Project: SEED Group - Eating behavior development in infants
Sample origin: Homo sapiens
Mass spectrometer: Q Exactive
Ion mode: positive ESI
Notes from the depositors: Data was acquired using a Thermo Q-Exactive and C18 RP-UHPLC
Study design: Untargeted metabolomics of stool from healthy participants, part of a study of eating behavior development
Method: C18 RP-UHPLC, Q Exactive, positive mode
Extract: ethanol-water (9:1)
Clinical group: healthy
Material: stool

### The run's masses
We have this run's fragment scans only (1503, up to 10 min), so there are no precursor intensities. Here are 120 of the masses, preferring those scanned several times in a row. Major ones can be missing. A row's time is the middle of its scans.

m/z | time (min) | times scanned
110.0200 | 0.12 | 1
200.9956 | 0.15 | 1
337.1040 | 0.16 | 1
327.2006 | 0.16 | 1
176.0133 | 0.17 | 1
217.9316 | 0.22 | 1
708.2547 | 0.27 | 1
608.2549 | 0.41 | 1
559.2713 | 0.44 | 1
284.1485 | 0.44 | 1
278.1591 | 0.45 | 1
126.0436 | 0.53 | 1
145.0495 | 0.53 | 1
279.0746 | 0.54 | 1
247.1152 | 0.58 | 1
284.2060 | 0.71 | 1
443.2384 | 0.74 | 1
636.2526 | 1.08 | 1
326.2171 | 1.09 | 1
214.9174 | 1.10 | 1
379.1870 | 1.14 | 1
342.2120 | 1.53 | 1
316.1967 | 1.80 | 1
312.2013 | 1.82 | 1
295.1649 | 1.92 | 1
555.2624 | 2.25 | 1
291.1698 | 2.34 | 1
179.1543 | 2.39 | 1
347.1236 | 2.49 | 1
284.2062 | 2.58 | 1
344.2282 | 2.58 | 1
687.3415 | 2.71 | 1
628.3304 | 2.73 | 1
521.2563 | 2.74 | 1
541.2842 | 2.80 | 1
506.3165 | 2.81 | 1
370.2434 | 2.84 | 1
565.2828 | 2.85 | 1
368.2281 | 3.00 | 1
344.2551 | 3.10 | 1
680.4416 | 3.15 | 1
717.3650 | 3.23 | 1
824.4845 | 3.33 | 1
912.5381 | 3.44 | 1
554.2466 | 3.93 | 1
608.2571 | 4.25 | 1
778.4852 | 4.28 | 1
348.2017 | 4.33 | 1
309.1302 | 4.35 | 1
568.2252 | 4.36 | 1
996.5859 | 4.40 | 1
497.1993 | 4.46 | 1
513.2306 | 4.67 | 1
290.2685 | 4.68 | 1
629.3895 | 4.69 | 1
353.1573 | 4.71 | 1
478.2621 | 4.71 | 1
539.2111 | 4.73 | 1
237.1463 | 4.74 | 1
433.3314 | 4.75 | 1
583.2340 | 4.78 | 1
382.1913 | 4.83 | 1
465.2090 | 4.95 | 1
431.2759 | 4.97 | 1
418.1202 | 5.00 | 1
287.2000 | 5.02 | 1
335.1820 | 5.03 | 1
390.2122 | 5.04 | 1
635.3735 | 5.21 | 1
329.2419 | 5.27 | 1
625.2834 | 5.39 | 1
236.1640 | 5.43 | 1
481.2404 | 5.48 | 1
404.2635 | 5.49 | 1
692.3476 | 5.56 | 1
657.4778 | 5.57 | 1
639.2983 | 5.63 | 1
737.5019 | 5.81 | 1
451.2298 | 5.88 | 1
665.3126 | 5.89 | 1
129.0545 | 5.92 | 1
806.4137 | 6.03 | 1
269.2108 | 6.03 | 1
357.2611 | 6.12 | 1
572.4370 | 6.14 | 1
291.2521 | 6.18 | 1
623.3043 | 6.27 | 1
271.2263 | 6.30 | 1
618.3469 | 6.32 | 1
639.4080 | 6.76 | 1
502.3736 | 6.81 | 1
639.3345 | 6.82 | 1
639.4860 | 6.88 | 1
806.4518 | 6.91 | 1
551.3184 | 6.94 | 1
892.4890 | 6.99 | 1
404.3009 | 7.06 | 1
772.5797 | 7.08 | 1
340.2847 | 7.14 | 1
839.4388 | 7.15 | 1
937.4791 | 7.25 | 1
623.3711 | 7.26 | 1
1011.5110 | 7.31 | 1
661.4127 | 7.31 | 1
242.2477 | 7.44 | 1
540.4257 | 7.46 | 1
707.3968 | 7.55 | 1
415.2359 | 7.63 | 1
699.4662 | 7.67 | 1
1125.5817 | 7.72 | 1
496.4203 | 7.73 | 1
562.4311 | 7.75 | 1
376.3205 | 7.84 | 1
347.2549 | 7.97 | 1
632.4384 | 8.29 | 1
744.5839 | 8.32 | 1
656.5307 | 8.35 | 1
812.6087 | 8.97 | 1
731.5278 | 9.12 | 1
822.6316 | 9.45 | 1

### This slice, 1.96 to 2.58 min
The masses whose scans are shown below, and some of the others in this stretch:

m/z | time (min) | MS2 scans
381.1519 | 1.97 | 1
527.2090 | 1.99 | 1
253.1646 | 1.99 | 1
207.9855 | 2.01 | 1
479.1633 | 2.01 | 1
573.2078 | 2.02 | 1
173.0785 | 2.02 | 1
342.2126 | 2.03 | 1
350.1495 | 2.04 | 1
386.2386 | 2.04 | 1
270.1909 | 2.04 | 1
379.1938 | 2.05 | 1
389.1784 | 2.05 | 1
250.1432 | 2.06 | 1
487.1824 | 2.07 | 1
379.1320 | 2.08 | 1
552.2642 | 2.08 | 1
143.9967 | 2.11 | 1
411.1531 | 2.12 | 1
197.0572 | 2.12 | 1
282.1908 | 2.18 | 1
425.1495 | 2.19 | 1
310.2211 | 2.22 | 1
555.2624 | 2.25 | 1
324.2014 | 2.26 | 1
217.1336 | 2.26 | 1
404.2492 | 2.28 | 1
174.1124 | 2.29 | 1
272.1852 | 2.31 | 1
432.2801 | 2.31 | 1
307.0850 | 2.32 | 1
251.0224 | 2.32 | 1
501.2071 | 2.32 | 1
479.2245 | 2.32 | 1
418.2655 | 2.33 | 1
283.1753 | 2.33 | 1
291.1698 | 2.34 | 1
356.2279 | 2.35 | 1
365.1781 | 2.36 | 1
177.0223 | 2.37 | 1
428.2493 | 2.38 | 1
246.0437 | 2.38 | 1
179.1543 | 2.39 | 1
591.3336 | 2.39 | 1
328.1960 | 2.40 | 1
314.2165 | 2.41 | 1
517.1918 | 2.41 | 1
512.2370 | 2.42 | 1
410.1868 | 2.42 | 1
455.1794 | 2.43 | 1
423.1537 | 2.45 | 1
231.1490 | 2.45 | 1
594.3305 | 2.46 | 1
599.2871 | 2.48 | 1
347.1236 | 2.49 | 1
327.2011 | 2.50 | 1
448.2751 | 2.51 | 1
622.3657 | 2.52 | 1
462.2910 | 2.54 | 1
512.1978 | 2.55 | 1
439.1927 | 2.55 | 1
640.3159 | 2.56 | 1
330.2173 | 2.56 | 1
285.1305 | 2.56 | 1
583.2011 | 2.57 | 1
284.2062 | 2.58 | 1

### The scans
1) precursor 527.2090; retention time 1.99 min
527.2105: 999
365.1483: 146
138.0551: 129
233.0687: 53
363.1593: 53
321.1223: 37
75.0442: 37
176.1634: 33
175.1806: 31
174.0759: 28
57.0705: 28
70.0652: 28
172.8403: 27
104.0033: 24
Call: Best ion formula, uncertain: C20H35N2O14+. A better scan would help confirm this. (p = 0.69).
Candidates for C20H34N2O14 [M+H]+, with the chance of each: CC(=O)NC1C(OC2C(CO)OC(C=O)C2O)OC(CO)C(OC2OC(CO)C(O)C(O)C2N)C1O: 0.18; CC(=O)NC1C(OC2C(CO)OC(OC3C(CO)OC(C=O)C3O)C(N)C2O)OC(CO)C(O)C1O: 0.11; something else: 0.71
Peak assignments: 527.2105 precursor; 365.1483 C18H23NO7+•; 363.1593 C11H27N2O11+; 233.0687 C12H11NO4+•; 175.1806 C9H23N2O+; 174.0759 C7H12NO4+; 138.0551 C7H8NO2+; 75.0442 C3H7O2+; 70.0652 C4H8N+; 57.0705 C4H9+

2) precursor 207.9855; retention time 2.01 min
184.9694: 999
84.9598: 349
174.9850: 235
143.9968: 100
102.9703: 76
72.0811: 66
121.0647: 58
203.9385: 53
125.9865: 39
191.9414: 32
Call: Likely inorganic or metal-containing ion. (p = 0.80)

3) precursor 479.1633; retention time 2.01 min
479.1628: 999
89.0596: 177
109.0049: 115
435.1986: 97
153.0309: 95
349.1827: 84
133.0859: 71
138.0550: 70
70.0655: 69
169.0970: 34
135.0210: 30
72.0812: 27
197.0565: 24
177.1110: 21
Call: Likely formula C22H26N2O10 ([M+H]+, ion C22H27N2O10+). A better scan would help confirm this. (p = 0.71).
Candidates for C22H26N2O10 [M+H]+, with the chance of each: O=C(O)C1OC(OC(CC(O)C(O)CO)c2nccc3c2[nH]c2ccccc23)C(O)C(O)C1O (in silico): 0.10; O=C(O)C1OC(OC(CC(O)c2nccc3c2[nH]c2ccccc23)C(O)CO)C(O)C(O)C1O (in silico): 0.05; something else: 0.85
Peak assignments: 479.1628 precursor; 197.0565 C8H9N2O4+; 169.0970 C8H13N2O2+; 138.0550 C7H8NO2+; 89.0596 C4H9O2+; 72.0812 C4H10N+; 70.0655 C4H8N+

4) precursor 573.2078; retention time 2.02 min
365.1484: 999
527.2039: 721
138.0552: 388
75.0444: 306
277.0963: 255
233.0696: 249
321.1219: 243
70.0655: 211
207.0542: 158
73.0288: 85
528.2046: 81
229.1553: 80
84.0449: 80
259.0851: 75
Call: Tentative formulas, best first: C28H33N2O11+ 0.49. Precursor loses CH2O2 to 527.2039. Fragments with one fitting formula: 138.0552 C7H8NO2+, 84.0449 C4H6NO+, 75.0444 C3H7O2+, 73.0288 C3H5O2+, 70.0655 C4H8N+. Possible markers: 70.0655 (proline immonium).

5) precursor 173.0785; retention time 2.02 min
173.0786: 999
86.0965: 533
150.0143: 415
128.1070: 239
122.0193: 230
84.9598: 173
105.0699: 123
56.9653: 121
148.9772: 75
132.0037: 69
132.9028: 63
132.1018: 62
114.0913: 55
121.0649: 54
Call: Unknown.

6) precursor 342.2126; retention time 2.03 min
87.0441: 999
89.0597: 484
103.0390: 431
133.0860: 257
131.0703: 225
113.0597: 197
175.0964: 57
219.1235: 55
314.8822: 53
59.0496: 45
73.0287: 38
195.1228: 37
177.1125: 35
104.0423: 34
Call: Likely formula C14H28O8 ([M+NH4]+, ion C14H32NO8+). (p = 0.89).
Candidates for C14H28O8 [M+NH4]+, with the chance of each: CCOC(=O)COCCOCCOCCOCCOCCO: 0.12; formylmethyl hexaethylene glycol, O=CCOCCOCCOCCOCCOCCOCCO: 0.09; something else: 0.79
Peak assignments: 175.0964 C8H15O4+; 131.0703 C6H11O3+; 113.0597 C6H9O2+; 103.0390 C4H7O3+; 89.0597 C4H9O2+; 87.0441 C4H7O2+; 59.0496 C3H7O+

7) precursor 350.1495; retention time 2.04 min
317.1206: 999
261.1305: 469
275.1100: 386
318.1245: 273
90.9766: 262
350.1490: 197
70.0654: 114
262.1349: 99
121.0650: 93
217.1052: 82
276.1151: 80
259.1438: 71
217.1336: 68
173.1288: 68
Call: Fragments with one fitting formula: 121.0650 C8H9O+, 70.0654 C4H8N+.

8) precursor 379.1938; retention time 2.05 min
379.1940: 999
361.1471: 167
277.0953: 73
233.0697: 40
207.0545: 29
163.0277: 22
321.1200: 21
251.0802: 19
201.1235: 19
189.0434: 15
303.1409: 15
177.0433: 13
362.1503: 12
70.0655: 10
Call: Ion formula C15H32NaO9+; adduct and structure open. Another ion of the same compound would help confirm this.

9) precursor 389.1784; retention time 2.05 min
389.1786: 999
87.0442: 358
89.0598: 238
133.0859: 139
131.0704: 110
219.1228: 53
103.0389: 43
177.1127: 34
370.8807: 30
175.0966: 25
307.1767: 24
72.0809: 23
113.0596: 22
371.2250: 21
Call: Best ion formula, uncertain: C16H30NaO9+. Another ion of the same compound would help confirm this. (p = 0.67).
Peak assignments: 389.1786 precursor; 307.1767 C14H27O7+ (loss of C2H3NaO2); 219.1228 C10H19O5+; 177.1127 C8H17O4+; 175.0966 C8H15O4+; 131.0704 C6H11O3+; 113.0596 C6H9O2+; 103.0389 C4H7O3+; 89.0598 C4H9O2+; 87.0442 C4H7O2+

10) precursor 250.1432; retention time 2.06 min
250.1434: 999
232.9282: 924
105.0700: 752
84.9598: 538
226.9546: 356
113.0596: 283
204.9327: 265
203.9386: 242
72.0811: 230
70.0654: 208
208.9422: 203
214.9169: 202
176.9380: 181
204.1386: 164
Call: Best ion formula, uncertain: C14H20NO3+.

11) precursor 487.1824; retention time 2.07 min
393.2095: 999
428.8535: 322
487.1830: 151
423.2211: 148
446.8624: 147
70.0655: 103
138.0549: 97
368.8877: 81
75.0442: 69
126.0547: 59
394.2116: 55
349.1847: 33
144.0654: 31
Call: Fragments with one fitting formula: 75.0442 C3H7O2+, 70.0655 C4H8N+.

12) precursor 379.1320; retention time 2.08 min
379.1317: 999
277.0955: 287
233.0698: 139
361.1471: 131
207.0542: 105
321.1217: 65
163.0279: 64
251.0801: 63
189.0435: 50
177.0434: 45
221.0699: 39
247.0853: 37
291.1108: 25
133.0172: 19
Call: Likely metal adduct ion. (p = 0.52)

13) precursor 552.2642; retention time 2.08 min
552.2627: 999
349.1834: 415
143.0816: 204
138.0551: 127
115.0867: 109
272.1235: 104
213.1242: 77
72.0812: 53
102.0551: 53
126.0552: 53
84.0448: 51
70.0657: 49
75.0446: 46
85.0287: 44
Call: Precursor loses C8H13NO5 to 349.1834. Fragments with one fitting formula: 143.0816 C6H11N2O2+, 138.0551 C7H8NO2+, 126.0552 C6H8NO2+, 115.0867 C5H11N2O+, 102.0551 C4H8NO2+, 85.0287 C4H5O2+, 84.0448 C4H6NO+, 75.0446 C3H7O2+, 72.0812 C4H10N+, 70.0657 C4H8N+.

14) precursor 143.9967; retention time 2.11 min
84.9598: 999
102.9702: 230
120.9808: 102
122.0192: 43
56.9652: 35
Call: Likely inorganic or metal-containing ion. (p = 0.80)

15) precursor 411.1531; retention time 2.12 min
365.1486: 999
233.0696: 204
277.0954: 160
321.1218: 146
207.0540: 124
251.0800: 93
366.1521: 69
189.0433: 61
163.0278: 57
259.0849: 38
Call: Tentative formulas, best first: C14H27N4O8S+ 0.16. Precursor loses CH2O2 to 365.1486.

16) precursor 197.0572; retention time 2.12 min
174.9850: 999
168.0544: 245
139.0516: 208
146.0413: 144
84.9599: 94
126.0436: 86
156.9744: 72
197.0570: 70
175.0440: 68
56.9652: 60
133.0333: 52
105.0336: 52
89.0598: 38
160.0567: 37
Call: Best ion formula, uncertain: C11H10NaO2+. Another ion of the same compound would help confirm this. Some main peaks are unassigned, so the spectrum may be mixed.

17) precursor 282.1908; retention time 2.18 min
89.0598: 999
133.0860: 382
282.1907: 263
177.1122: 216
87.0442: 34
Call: [M+NH4]+ of C12H24O6, probably 18-Crown-6, C1COCCOCCOCCOCCOCCO1. (p = 0.79). Class: Organooxygen compounds.
Candidates for C12H24O6 [M+NH4]+, with the chance of each: 18-Crown-6, C1COCCOCCOCCOCCOCCO1: 0.79; something else: 0.21
Peak assignments: 282.1907 precursor; 177.1122 C8H17O4+; 89.0598 C4H9O2+

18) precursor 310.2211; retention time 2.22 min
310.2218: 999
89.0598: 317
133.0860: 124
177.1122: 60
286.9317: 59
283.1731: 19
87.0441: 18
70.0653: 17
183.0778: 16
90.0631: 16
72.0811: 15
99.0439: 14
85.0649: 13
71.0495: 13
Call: Best ion formula, uncertain: C14H32NO6+. A better scan would help confirm this. (p = 0.60).
Peak assignments: 310.2218 precursor; 177.1122 C8H17O4+; 99.0439 C5H7O2+; 89.0598 C4H9O2+; 87.0441 C4H7O2+; 85.0649 C5H9O+; 72.0811 C4H10N+; 71.0495 C4H7O+; 70.0653 C4H8N+

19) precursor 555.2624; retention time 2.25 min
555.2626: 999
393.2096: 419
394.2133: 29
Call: Likely formula C22H44O14 ([M+Na]+, ion C22H44NaO14+). (p = 0.78).
Candidates for C22H44O14 [M+Na]+, with the chance of each: OCCOCCOCCOCCOCCOCCOCCOCCOC1OC(CO)C(O)C(O)C1O (in silico): 0.18; something else: 0.82
Peak assignments: 555.2626 precursor; 393.2096 C16H34NaO9+

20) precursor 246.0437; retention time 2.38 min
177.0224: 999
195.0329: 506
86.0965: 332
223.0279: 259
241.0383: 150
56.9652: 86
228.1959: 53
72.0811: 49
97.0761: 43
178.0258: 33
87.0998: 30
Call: Likely calcium adduct ion: CaC11H12NO3+. (p = 0.63)

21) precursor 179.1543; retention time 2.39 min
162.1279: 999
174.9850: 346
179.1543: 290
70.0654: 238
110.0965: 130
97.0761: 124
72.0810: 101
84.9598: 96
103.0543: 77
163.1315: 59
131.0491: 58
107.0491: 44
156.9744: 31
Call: Likely formula C11H18N2 ([M+H]+, ion C11H19N2+). (p = 0.73).
Peak assignments: 179.1543 precursor; 162.1279 C11H16N+ (loss of NH3); 110.0965 C7H12N+ (loss of C4H7N); 97.0761 C5H9N2+ (loss of C6H10); 72.0810 C4H10N+; 70.0654 C4H8N+

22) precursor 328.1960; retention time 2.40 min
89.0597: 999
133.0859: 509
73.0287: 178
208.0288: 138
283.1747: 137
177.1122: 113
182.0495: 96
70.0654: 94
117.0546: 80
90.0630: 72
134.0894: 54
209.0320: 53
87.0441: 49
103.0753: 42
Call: [M+NH4]+ of C13H26O8, probably O=COCCOCCOCCOCCOCCOCCO. (p = 0.73). Class: Carboxylic acids and derivatives.
Candidates for C13H26O8 [M+NH4]+, with the chance of each: O=COCCOCCOCCOCCOCCOCCO: 0.73; something else: 0.27
Peak assignments: 283.1747 C12H27O7+ (loss of CH3NO); 177.1122 C8H17O4+ from *CCOCCOCCOCCO; 117.0546 C5H9O3+; 103.0753 C5H11O2+; 89.0597 C4H9O2+ from *CCOCCO; 87.0441 C4H7O2+; 73.0287 C3H5O2+

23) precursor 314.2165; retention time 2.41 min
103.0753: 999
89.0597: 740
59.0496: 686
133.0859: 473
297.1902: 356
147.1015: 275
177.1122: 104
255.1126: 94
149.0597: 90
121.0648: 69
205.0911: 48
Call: [M+NH4]+ of C13H28O7, probably hexaethylene glycol monomethyl ether, COCCOCCOCCOCCOCCOCCO. (p = 0.78).
Candidates for C13H28O7 [M+NH4]+, with the chance of each: hexaethylene glycol monomethyl ether, COCCOCCOCCOCCOCCOCCO: 0.78; something else: 0.22
Peak assignments: 297.1902 C13H29O7+ (loss of NH3); 149.0597 C9H9O2+; 147.1015 C7H15O3+ from *CCOCCOCCOC; 121.0648 C8H9O+; 103.0753 C5H11O2+ from *CCOCCOC; 89.0597 C4H9O2+; 59.0496 C3H7O+

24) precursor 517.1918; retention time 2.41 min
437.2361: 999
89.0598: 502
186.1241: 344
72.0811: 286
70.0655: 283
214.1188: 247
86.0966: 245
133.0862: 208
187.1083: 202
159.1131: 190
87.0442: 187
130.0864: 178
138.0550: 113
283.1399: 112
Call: Precursor loses SO3 to 437.2361. Fragments with one fitting formula: 130.0864 C6H12NO2+, 89.0598 C4H9O2+, 87.0442 C4H7O2+, 86.0966 C5H12N+, 72.0811 C4H10N+, 70.0655 C4H8N+. Possible markers: 89.0598 (polyethylene glycol unit), 86.0966 (leucine or isoleucine immonium), 70.0655 (proline immonium).

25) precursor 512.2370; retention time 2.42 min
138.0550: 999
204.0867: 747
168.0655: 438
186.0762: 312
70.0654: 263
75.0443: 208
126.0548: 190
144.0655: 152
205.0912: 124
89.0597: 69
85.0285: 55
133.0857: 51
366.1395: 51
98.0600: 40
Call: Best ion formula, uncertain: C18H42NO13S+. A better scan would help confirm this. (p = 0.88).
Peak assignments: 204.0867 C8H14NO5+; 186.0762 C8H12NO4+; 168.0655 C8H10NO3+; 89.0597 C4H9O2+; 85.0285 C4H5O2+; 75.0443 C3H7O2+

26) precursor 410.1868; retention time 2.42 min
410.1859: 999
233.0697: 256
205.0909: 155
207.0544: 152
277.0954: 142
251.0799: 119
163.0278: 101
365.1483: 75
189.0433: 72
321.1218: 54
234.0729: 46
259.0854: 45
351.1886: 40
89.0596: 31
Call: Fragments with one fitting formula: 89.0596 C4H9O2+.

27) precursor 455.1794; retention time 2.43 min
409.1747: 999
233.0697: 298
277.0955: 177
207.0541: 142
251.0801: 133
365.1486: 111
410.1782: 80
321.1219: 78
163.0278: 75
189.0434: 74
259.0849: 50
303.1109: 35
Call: Likely metal adduct ion. (p = 0.56)

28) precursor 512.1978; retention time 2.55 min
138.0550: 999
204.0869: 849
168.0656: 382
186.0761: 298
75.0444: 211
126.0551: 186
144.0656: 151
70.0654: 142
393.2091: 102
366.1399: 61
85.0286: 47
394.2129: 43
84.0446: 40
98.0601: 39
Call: [M+H-H2O]+ of C20H35NO15; a weak lead is globo-H, CC(=O)NC1C(O)OC(CO)C(O)C1OC1OC(CO)C(O)C(O)C1OC1OC(C)C(O)C(O)C1O or something close to it. (p = 0.52). Class: Organooxygen compounds.
Candidates for C20H35NO15 [M+H-H2O]+, with the chance of each: globo-H, CC(=O)NC1C(O)OC(CO)C(O)C1OC1OC(CO)C(O)C(O)C1OC1OC(C)C(O)C(O)C1O: 0.16; Glycan Le-X Trisaccharide, CC(=O)NC1C(O)OC(CO)C(OC2OC(CO)C(O)C(O)C2O)C1OC1OC(C)C(O)C(O)C1O: 0.08; Glycan Le-A Trisaccharide, CC(=O)NC1C(O)OC(CO)C(OC2OC(C)C(O)C(O)C2O)C1OC1OC(CO)C(O)C(O)C1O: 0.06; something else: 0.70
Peak assignments: 366.1399 C14H24NO10+; 204.0869 C8H14NO5+; 186.0761 C8H12NO4+; 168.0656 C8H10NO3+; 144.0656 C6H10NO3+; 138.0550 C7H8NO2+; 126.0551 C6H8NO2+; 85.0286 C4H5O2+; 75.0444 C3H7O2+; 70.0654 C4H8N+

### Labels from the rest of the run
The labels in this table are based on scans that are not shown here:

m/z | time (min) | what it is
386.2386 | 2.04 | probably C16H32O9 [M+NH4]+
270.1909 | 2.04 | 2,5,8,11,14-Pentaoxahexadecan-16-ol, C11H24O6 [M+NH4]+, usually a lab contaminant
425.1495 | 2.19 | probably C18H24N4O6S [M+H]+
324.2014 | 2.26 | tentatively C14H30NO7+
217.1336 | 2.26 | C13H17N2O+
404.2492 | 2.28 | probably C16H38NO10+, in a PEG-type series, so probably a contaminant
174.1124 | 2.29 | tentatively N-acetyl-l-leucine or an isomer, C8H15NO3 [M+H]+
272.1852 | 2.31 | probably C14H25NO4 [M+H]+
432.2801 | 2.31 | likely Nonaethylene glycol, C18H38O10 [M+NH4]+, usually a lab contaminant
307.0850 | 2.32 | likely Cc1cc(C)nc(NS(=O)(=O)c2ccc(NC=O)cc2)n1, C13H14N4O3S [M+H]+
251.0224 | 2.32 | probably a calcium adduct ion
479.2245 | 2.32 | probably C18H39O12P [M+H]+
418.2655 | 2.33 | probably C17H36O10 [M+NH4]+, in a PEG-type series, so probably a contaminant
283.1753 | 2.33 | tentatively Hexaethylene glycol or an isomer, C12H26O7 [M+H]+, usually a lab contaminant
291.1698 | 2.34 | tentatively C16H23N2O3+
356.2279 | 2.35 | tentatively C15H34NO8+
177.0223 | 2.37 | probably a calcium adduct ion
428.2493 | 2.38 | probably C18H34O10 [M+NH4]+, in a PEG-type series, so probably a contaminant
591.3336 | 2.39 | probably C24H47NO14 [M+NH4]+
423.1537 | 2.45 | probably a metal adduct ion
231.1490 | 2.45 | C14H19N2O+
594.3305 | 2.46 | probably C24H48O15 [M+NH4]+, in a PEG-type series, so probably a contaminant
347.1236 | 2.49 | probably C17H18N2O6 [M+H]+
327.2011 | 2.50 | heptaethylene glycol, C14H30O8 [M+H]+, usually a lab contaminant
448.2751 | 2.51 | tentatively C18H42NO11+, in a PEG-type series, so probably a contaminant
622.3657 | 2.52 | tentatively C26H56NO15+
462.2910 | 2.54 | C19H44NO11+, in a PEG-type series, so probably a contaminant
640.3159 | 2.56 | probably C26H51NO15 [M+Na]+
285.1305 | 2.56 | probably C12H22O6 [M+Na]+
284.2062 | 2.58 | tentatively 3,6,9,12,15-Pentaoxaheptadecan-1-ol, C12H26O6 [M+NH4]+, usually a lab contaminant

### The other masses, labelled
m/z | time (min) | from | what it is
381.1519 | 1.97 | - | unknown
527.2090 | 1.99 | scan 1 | tentatively C20H35N2O14+
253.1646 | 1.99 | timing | probably [M+H]+ of the molecule that gives 270.1909 (2,5,8,11,14-Pentaoxahexadecan-16-ol), usually a lab contaminant
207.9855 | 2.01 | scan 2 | probably an inorganic or metal-containing ion
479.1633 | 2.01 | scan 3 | probably C22H26N2O10 [M+H]+
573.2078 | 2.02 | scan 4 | unknown
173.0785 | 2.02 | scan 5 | unknown
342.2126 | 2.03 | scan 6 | probably C14H28O8 [M+NH4]+
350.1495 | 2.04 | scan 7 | unknown
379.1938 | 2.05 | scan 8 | probably C15H32NaO9+
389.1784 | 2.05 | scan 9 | tentatively C16H30NaO9+
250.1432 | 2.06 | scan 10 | tentatively C14H20NO3+
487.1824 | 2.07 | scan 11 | unknown
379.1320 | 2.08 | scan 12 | probably a metal adduct ion
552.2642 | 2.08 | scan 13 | unknown
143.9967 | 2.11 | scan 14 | probably an inorganic or metal-containing ion
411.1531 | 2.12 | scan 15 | unknown
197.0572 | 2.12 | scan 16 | tentatively C11H10NaO2+ (the spectrum may be mixed)
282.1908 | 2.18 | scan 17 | likely 18-Crown-6, C12H24O6 [M+NH4]+, usually a lab contaminant
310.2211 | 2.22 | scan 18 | tentatively C14H32NO6+
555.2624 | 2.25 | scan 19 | probably C22H44O14 [M+Na]+
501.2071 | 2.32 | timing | probably [M+Na]+ of the molecule that gives 479.2245 (C18H39O12P)
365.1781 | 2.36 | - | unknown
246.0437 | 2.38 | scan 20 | probably a calcium adduct ion
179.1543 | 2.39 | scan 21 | probably C11H18N2 [M+H]+
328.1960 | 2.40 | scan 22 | likely O=COCCOCCOCCOCCOCCOCCO, C13H26O8 [M+NH4]+, usually a lab contaminant
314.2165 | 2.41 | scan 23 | likely hexaethylene glycol monomethyl ether, C13H28O7 [M+NH4]+, usually a lab contaminant
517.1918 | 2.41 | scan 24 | unknown
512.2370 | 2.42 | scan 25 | tentatively C18H42NO13S+
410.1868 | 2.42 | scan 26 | unknown
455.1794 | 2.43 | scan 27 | probably a metal adduct ion
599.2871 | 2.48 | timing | probably [M+Na]+ of the molecule that gives 594.3305 (C24H48O15), in a PEG-type series, so probably a contaminant
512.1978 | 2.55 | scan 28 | tentatively globo-H or an isomer, C20H35NO15 [M+H-H2O]+
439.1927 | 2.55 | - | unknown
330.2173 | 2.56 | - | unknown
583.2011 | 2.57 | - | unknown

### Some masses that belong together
- At 2.04 min, 2 masses probably come from one molecule, 2,5,8,11,14-Pentaoxahexadecan-16-ol (C11H24O6), usually a lab contaminant: 270.1909 [M+NH4]+ and 253.1646 [M+H]+.
- At 2.32 min, 2 masses probably come from one molecule, C18H39O12P: 479.2245 [M+H]+ and 501.2071 [M+Na]+.
- At 2.46 min, 2 masses probably come from one molecule, C24H48O15, in a PEG-type series, so probably a contaminant: 594.3305 [M+NH4]+ and 599.2871 [M+Na]+.